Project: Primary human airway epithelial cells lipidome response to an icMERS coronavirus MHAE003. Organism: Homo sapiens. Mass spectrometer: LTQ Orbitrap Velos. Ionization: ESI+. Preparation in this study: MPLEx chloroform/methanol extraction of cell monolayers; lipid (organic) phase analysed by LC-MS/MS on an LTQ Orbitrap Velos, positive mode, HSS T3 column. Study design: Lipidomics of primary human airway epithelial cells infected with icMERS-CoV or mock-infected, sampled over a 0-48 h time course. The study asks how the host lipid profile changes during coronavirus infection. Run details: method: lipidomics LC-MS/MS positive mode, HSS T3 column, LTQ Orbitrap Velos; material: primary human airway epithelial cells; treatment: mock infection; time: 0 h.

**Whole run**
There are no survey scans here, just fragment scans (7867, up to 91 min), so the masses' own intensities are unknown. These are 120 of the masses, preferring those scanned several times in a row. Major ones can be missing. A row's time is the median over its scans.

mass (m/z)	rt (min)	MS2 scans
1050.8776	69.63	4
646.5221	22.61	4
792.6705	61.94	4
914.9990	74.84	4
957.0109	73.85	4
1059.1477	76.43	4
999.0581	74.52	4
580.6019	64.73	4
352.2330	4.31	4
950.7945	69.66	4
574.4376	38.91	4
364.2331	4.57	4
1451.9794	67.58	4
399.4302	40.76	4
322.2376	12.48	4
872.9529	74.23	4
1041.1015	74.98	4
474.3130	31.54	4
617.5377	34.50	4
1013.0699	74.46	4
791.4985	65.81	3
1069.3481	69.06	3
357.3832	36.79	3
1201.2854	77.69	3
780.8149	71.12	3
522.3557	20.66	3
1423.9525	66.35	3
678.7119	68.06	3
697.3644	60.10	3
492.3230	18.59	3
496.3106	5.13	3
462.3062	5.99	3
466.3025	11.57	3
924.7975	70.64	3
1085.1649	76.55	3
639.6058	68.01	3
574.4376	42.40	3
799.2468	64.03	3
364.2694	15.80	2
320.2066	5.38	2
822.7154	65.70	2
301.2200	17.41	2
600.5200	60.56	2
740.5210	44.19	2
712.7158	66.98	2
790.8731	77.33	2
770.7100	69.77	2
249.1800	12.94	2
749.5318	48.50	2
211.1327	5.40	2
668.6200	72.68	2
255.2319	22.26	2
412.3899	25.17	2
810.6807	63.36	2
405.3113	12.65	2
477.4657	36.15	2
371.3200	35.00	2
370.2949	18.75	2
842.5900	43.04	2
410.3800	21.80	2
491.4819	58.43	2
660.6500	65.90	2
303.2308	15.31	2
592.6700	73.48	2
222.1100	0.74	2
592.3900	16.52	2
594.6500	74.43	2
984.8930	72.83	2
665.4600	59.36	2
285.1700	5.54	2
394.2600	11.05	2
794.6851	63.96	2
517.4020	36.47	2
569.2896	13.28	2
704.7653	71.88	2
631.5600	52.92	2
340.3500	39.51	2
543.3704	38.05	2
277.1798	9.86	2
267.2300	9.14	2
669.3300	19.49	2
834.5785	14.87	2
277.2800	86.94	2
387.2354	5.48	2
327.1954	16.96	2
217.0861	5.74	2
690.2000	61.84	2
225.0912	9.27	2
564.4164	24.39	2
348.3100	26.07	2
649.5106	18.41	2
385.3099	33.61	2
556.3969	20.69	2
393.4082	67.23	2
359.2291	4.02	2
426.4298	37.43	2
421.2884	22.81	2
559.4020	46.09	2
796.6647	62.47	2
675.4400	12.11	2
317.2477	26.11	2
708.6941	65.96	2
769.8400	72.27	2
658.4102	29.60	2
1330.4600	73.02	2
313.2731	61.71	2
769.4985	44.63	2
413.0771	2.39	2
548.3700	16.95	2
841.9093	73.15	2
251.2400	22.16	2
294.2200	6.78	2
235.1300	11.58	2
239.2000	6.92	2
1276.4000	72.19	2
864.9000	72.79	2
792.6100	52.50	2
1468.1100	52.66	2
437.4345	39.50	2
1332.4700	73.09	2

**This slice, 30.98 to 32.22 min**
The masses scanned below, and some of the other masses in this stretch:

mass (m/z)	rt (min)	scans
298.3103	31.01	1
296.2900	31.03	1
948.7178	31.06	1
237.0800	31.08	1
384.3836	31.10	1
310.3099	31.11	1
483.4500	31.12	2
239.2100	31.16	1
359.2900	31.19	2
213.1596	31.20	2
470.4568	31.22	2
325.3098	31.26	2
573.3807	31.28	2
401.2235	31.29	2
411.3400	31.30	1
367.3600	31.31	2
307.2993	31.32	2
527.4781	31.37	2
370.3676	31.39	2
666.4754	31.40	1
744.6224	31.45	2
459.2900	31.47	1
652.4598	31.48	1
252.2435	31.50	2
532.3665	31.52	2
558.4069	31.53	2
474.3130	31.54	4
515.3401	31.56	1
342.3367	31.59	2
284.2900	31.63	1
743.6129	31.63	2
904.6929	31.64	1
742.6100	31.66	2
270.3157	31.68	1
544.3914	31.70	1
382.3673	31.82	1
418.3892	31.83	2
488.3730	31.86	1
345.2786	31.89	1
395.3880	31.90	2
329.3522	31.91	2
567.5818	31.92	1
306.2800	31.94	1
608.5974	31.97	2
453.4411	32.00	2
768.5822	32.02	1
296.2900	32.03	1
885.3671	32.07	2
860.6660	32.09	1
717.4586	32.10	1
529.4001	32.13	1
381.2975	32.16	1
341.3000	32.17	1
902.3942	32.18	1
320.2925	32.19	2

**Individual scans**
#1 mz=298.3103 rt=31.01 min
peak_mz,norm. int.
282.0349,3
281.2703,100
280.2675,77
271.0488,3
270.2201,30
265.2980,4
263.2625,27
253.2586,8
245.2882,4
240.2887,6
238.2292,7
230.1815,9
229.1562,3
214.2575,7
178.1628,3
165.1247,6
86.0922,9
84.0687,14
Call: Composition C19H40NO+; not identified further.

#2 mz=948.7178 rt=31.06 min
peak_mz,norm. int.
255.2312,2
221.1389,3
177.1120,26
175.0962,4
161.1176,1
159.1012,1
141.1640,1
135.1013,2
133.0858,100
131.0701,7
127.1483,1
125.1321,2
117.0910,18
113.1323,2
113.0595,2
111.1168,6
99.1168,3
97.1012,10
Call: Tentatively CCCCCCCCCCCCCCCCCCOCCOCCOCCOCCOCCOCCOCCOCCOCCOCCOCCOCCOCCOCCOCCO or a related isomer (C48H98O16, [M+NH4]+). Estimated probability 0.62.
Annotated peaks:
- m/z 97.1012 C7H13+
- m/z 111.1168 C8H15+
- m/z 117.0910 C6H13O2+
- m/z 131.0701 C6H11O3+
- m/z 133.0858 C6H13O3+
- m/z 177.1120 C8H17O4+

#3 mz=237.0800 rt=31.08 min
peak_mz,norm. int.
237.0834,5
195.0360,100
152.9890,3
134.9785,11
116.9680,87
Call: Reads as inorganic or metal-containing ion. Estimated probability 0.93.

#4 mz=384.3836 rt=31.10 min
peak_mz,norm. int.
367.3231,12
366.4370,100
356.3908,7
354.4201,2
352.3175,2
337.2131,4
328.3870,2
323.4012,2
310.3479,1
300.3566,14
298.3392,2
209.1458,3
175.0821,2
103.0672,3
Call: Composition C24H50NO2+; not identified further. Some main peaks are unassigned, so the spectrum may be mixed.

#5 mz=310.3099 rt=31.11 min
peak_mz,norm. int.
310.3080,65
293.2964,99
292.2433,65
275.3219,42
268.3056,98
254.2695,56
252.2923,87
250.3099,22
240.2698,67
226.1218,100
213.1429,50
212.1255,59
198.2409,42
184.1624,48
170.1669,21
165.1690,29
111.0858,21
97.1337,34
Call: Tentative composition C20H40NO+. Some main peaks are unassigned, so the spectrum may be mixed.

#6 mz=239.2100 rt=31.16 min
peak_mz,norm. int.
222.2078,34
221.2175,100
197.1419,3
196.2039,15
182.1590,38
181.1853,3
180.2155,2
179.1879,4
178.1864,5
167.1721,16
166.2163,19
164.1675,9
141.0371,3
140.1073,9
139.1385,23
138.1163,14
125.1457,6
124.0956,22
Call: Tentative composition C14H27N2O+. A better scan would help confirm this. Some main peaks are unassigned, so the spectrum may be mixed.

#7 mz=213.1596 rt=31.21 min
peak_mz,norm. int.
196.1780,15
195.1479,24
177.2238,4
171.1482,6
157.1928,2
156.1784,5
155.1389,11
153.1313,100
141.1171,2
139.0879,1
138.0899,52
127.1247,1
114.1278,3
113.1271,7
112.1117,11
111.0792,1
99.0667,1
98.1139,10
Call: C11H21N2O2+; most likely C11H20N2O2 as [M+H]+. No structure assigned. Some main peaks are unassigned, so the spectrum may be mixed.

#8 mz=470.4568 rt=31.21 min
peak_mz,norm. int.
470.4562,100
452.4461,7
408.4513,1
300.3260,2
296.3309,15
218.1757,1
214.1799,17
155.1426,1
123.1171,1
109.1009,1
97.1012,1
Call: Composition C29H60NO3+; not identified further. Estimated probability 0.97.
Annotated peaks:
- m/z 123.1171 C9H15+
- m/z 214.1799 C12H24NO2+
- m/z 296.3309 C20H42N+
- m/z 300.3260 C19H42NO+
- m/z 452.4461 C29H58NO2+ (H2O lost)
- m/z 470.4562 C29H60NO3+ precursor
Ranked candidates for C29H59NO3 [M+H]+:
- CCCCCCCCCCCCCCCCCC[N+](C)([O-])CCCCCCCCCC(=O)O (in silico) (0.18)
- something else (0.82)

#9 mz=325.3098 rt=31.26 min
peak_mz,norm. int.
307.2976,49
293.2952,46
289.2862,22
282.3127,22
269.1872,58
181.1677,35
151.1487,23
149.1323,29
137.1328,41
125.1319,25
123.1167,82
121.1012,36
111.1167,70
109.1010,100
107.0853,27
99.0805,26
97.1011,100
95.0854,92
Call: C21H41O2+; most likely C21H40O2 as [M+H]+. No structure assigned. Estimated probability 0.83.
Annotated peaks:
- m/z 95.0854 C7H11+
- m/z 97.1011 C7H13+
- m/z 99.0805 C6H11O+
- m/z 107.0853 C8H11+
- m/z 109.1010 C8H13+
- m/z 111.1167 C8H15+
- m/z 121.1012 C9H13+
- m/z 123.1167 C9H15+
- m/z 125.1319 C9H17+
- m/z 137.1328 C10H17+
- m/z 149.1323 C11H17+
- m/z 151.1487 C11H19+
- m/z 307.2976 C21H39O+ (H2O lost)

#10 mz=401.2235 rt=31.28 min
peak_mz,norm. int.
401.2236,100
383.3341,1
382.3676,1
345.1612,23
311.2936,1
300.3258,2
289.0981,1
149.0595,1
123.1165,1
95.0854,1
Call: Precursor loses C4H8 to 345.1612. Candidate ion formulas, none certain: C24H34O3P+ 0.09.

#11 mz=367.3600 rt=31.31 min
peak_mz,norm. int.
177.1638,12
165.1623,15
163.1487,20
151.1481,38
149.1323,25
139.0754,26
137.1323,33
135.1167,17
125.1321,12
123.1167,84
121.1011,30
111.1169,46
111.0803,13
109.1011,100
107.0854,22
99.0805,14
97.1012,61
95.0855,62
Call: Low-mass fragments fit 163.1487 C12H19+, 151.1481 C11H19+, 149.1323 C11H17+, 137.1323 C10H17+, 135.1167 C10H15+, 125.1321 C9H17+, 123.1167 C9H15+, 121.1011 C9H13+, 111.1169 C8H15+, 109.1011 C8H13+, 107.0854 C8H11+, 97.1012 C7H13+, 95.0855 C7H11+.

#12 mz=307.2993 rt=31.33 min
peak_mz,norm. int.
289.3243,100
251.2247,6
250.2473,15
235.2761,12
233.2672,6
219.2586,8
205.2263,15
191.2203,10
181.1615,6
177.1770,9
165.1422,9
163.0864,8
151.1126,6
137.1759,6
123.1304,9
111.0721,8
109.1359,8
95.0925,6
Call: Composition C21H39O+; not identified further. A better scan would help confirm this. Some main peaks are unassigned, so the spectrum may be mixed.

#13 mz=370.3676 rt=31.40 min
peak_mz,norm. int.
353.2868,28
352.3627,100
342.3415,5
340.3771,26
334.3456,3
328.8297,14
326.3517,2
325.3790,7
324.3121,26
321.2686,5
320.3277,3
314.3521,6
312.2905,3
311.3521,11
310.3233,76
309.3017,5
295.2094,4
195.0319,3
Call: Tentative composition C23H48NO2+. Some main peaks are unassigned, so the spectrum may be mixed.

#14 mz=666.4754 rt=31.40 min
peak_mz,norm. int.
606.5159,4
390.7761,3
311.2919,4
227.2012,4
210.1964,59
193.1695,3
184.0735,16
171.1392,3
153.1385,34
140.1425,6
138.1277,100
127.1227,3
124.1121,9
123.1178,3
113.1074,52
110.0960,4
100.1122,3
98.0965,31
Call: Low-mass fragments fit 153.1385 C9H17N2+, 140.1425 C9H18N+, 138.1277 C9H16N+, 124.1121 C8H14N+, 113.1074 C6H13N2+, 98.0965 C6H12N+.

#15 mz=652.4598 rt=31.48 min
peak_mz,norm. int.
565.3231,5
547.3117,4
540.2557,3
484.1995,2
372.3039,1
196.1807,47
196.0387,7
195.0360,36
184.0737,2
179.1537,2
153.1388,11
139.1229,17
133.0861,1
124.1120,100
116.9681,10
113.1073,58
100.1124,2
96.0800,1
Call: Low-mass fragments fit 153.1388 C9H17N2+, 139.1229 C8H15N2+, 124.1120 C8H14N+, 113.1073 C6H13N2+.

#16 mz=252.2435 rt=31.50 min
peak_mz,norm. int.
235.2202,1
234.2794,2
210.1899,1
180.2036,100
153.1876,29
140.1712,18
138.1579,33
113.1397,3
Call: Composition C15H30N3+; not identified further. A better scan would help confirm this. Some main peaks are unassigned, so the spectrum may be mixed.

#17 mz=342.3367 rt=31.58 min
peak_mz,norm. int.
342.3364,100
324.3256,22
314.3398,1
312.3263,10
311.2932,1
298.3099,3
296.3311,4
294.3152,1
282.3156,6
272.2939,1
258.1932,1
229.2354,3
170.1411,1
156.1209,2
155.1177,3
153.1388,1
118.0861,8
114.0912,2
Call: Tentative composition C21H44NO2+. Estimated probability 0.79.
Annotated peaks:
- m/z 114.0912 C6H12NO+
- m/z 118.0861 C5H12NO2+
- m/z 272.2939 C17H38NO+ (C4H6O lost)
- m/z 282.3156 C19H40N+ (C2H4O2 lost)
- m/z 294.3152 C20H40N+ (CH4O2 lost)
- m/z 296.3311 C20H42N+ (CH2O2 lost)
- m/z 298.3099 C19H40NO+ (C2H4O lost)
- m/z 311.2932 C20H39O2+ (CH5N lost)
- m/z 312.3263 C20H42NO+ (CH2O lost)
- m/z 314.3398 C20H44NO+ (CO lost)
- m/z 324.3256 C21H42NO+ (H2O lost)
- m/z 342.3364 C21H44NO2+ precursor

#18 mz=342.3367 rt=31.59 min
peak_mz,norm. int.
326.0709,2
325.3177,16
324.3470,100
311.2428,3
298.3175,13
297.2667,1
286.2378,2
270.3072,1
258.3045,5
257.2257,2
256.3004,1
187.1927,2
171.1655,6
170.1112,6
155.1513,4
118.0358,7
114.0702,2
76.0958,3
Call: Tentative composition C21H44NO2+. A better scan would help confirm this. Some main peaks are unassigned, so the spectrum may be mixed.

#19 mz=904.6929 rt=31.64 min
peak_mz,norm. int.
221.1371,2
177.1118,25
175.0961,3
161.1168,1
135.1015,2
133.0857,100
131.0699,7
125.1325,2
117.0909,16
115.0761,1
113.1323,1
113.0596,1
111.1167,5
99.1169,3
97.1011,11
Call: Tentatively CCCCCCCCCCCCCCCCCCOCCOCCOCCOCCOCCOCCOCCOCCOCCOCCOCCOCCOCCOCCO or a related isomer (C46H94O15, [M+NH4]+). Estimated probability 0.60.
Annotated peaks:
- m/z 97.1011 C7H13+
- m/z 111.1167 C8H15+
- m/z 117.0909 C6H13O2+
- m/z 131.0699 C6H11O3+
- m/z 133.0857 C6H13O3+
- m/z 177.1118 C8H17O4+

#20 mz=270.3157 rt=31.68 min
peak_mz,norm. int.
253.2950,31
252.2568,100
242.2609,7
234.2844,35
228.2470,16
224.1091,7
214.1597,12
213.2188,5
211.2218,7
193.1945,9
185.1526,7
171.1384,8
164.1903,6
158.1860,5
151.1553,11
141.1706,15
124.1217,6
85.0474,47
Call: Tentative composition C18H40N+. Some main peaks are unassigned, so the spectrum may be mixed.

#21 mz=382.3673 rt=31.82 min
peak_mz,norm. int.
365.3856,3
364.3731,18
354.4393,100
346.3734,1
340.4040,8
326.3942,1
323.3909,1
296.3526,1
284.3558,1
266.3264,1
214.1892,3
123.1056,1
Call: Tentative composition C24H48NO2+. A better scan would help confirm this. Some main peaks are unassigned, so the spectrum may be mixed.

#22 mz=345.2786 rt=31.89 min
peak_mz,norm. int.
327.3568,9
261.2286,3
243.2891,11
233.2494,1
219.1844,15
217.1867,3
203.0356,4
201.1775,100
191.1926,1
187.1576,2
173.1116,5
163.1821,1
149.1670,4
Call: Tentative composition C23H37O2+. A better scan would help confirm this. Some main peaks are unassigned, so the spectrum may be mixed.

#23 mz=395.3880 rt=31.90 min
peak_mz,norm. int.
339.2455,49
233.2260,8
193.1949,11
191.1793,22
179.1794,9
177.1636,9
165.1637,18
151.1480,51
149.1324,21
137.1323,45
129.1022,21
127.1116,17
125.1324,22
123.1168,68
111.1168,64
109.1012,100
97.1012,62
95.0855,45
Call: Formula C26H50O2 ([M+H]+), rings plus double bonds: 2. No structure assigned.
Annotated peaks:
- m/z 95.0855 C7H11+
- m/z 97.1012 C7H13+
- m/z 109.1012 C8H13+
- m/z 111.1168 C8H15+
- m/z 123.1168 C9H15+
- m/z 125.1324 C9H17+
- m/z 127.1116 C8H15O+
- m/z 137.1323 C10H17+
- m/z 149.1324 C11H17+
- m/z 151.1480 C11H19+
- m/z 165.1637 C12H21+
- m/z 177.1636 C13H21+
- m/z 179.1794 C13H23+
- m/z 191.1793 C14H23+
- m/z 193.1949 C14H25+

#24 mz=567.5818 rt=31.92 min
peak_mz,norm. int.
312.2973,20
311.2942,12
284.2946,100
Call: Composition C36H75N2O2+; not identified further. Estimated probability 0.94.
Annotated peaks:
- m/z 284.2946 C18H38NO+
- m/z 311.2942 C20H39O2+

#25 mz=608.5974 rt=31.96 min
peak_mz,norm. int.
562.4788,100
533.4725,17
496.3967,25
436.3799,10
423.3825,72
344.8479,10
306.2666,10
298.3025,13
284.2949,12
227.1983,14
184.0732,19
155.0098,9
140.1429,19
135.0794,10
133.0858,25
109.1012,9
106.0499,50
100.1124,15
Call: Tentative composition C39H78NO3+. A better scan would help confirm this. Estimated probability 0.81.
Annotated peaks:
- m/z 100.1124 C6H14N+
- m/z 106.0499 C3H8NO3+
- m/z 109.1012 C8H13+
- m/z 135.0794 C9H11O+
- m/z 140.1429 C9H18N+
- m/z 284.2949 C18H38NO+
- m/z 423.3825 C27H51O3+

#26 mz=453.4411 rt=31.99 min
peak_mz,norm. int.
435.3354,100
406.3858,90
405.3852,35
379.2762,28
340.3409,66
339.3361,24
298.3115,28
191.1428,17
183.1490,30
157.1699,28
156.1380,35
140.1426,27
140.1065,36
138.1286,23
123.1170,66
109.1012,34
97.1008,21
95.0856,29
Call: Tentative composition C28H57N2O2+. This ion alone may not settle the call. Estimated probability 0.60.
Annotated peaks:
- m/z 95.0856 C7H11+
- m/z 97.1008 C7H13+
- m/z 109.1012 C8H13+
- m/z 123.1170 C9H15+
- m/z 138.1286 C9H16N+
- m/z 140.1065 C8H14NO+
- m/z 140.1426 C9H18N+
- m/z 156.1380 C9H18NO+
- m/z 157.1699 C9H21N2+
- m/z 183.1490 C10H19N2O+
- m/z 191.1428 C13H19O+
- m/z 298.3115 C19H40NO+
- m/z 339.3361 C21H43N2O+
- m/z 405.3852 C26H49N2O+

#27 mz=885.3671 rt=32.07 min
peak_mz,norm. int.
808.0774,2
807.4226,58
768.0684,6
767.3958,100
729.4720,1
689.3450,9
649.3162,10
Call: Tentative composition C53H59O8P2+. A better scan would help confirm this.

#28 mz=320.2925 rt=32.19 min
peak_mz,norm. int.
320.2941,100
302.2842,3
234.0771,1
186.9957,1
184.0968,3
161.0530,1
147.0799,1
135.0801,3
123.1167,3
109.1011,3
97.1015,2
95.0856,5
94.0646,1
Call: Tentative composition C21H38NO+. Estimated probability 0.69.
Annotated peaks:
- m/z 94.0646 C6H8N+
- m/z 95.0856 C7H11+
- m/z 97.1015 C7H13+
- m/z 109.1011 C8H13+
- m/z 123.1167 C9H15+
- m/z 135.0801 C9H11O+
- m/z 147.0799 C10H11O+
- m/z 302.2842 C21H36N+ (H2O lost)
- m/z 320.2941 C21H38NO+ precursor

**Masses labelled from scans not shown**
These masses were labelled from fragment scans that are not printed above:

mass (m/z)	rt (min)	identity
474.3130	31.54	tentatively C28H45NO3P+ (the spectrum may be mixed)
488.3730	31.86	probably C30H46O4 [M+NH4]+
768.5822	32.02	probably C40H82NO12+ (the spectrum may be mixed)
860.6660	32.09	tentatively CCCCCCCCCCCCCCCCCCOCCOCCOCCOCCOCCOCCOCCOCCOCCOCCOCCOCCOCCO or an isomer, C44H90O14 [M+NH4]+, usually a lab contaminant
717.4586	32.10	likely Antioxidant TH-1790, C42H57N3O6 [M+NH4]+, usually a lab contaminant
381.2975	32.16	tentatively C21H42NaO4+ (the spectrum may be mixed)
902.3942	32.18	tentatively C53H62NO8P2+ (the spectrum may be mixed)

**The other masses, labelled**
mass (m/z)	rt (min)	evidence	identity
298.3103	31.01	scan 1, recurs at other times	probably C19H40NO+ (perhaps background, or a peak's tail)
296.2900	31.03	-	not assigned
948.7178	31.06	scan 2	tentatively CCCCCCCCCCCCCCCCCCOCCOCCOCCOCCOCCOCCOCCOCCOCCOCCOCCOCCOCCOCCOCCO or an isomer, C48H98O16 [M+NH4]+, usually a lab contaminant
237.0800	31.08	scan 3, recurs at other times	probably an inorganic or metal-containing ion (perhaps background, or a peak's tail)
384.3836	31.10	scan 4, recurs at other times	probably C24H50NO2+ (the spectrum may be mixed) (perhaps background, or a peak's tail)
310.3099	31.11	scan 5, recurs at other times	tentatively C20H40NO+ (the spectrum may be mixed) (perhaps background, or a peak's tail)
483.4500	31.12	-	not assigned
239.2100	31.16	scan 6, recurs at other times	tentatively C14H27N2O+ (the spectrum may be mixed) (perhaps background, or a peak's tail)
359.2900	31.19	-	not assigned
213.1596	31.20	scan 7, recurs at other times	probably C11H20N2O2 [M+H]+ (the spectrum may be mixed) (perhaps background, or a peak's tail)
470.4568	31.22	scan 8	C29H60NO3+
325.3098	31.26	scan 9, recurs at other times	probably C21H40O2 [M+H]+ (perhaps background, or a peak's tail)
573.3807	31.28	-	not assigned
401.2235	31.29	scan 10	not assigned
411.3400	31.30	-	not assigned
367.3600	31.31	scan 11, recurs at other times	not assigned (perhaps background, or a peak's tail)
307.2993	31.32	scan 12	probably C21H39O+ (the spectrum may be mixed)
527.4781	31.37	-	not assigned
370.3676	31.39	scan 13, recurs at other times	tentatively C23H48NO2+ (the spectrum may be mixed) (perhaps background, or a peak's tail)
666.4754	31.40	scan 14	not assigned
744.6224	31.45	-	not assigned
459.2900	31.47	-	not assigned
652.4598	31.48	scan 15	not assigned
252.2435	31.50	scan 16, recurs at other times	probably C15H30N3+ (the spectrum may be mixed) (perhaps background, or a peak's tail)
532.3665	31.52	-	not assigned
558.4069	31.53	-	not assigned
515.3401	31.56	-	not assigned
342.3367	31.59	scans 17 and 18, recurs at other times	tentatively C21H44NO2+ (perhaps background, or a peak's tail)
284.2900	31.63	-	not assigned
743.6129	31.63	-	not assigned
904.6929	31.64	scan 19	tentatively CCCCCCCCCCCCCCCCCCOCCOCCOCCOCCOCCOCCOCCOCCOCCOCCOCCOCCOCCOCCO or an isomer, C46H94O15 [M+NH4]+, usually a lab contaminant
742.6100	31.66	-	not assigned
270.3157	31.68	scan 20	tentatively C18H40N+ (the spectrum may be mixed)
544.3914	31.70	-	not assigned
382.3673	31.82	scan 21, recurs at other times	tentatively C24H48NO2+ (the spectrum may be mixed) (perhaps background, or a peak's tail)
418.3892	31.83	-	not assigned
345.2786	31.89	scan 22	tentatively C23H37O2+ (the spectrum may be mixed)
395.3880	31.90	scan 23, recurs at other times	probably C26H50O2 [M+H]+ (perhaps background, or a peak's tail)
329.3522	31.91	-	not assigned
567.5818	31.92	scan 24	C36H75N2O2+
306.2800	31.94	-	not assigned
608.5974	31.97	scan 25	tentatively C39H78NO3+
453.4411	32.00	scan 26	tentatively C28H57N2O2+
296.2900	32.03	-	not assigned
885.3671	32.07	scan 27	tentatively C53H59O8P2+
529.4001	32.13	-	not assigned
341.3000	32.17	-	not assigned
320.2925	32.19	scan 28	tentatively C21H38NO+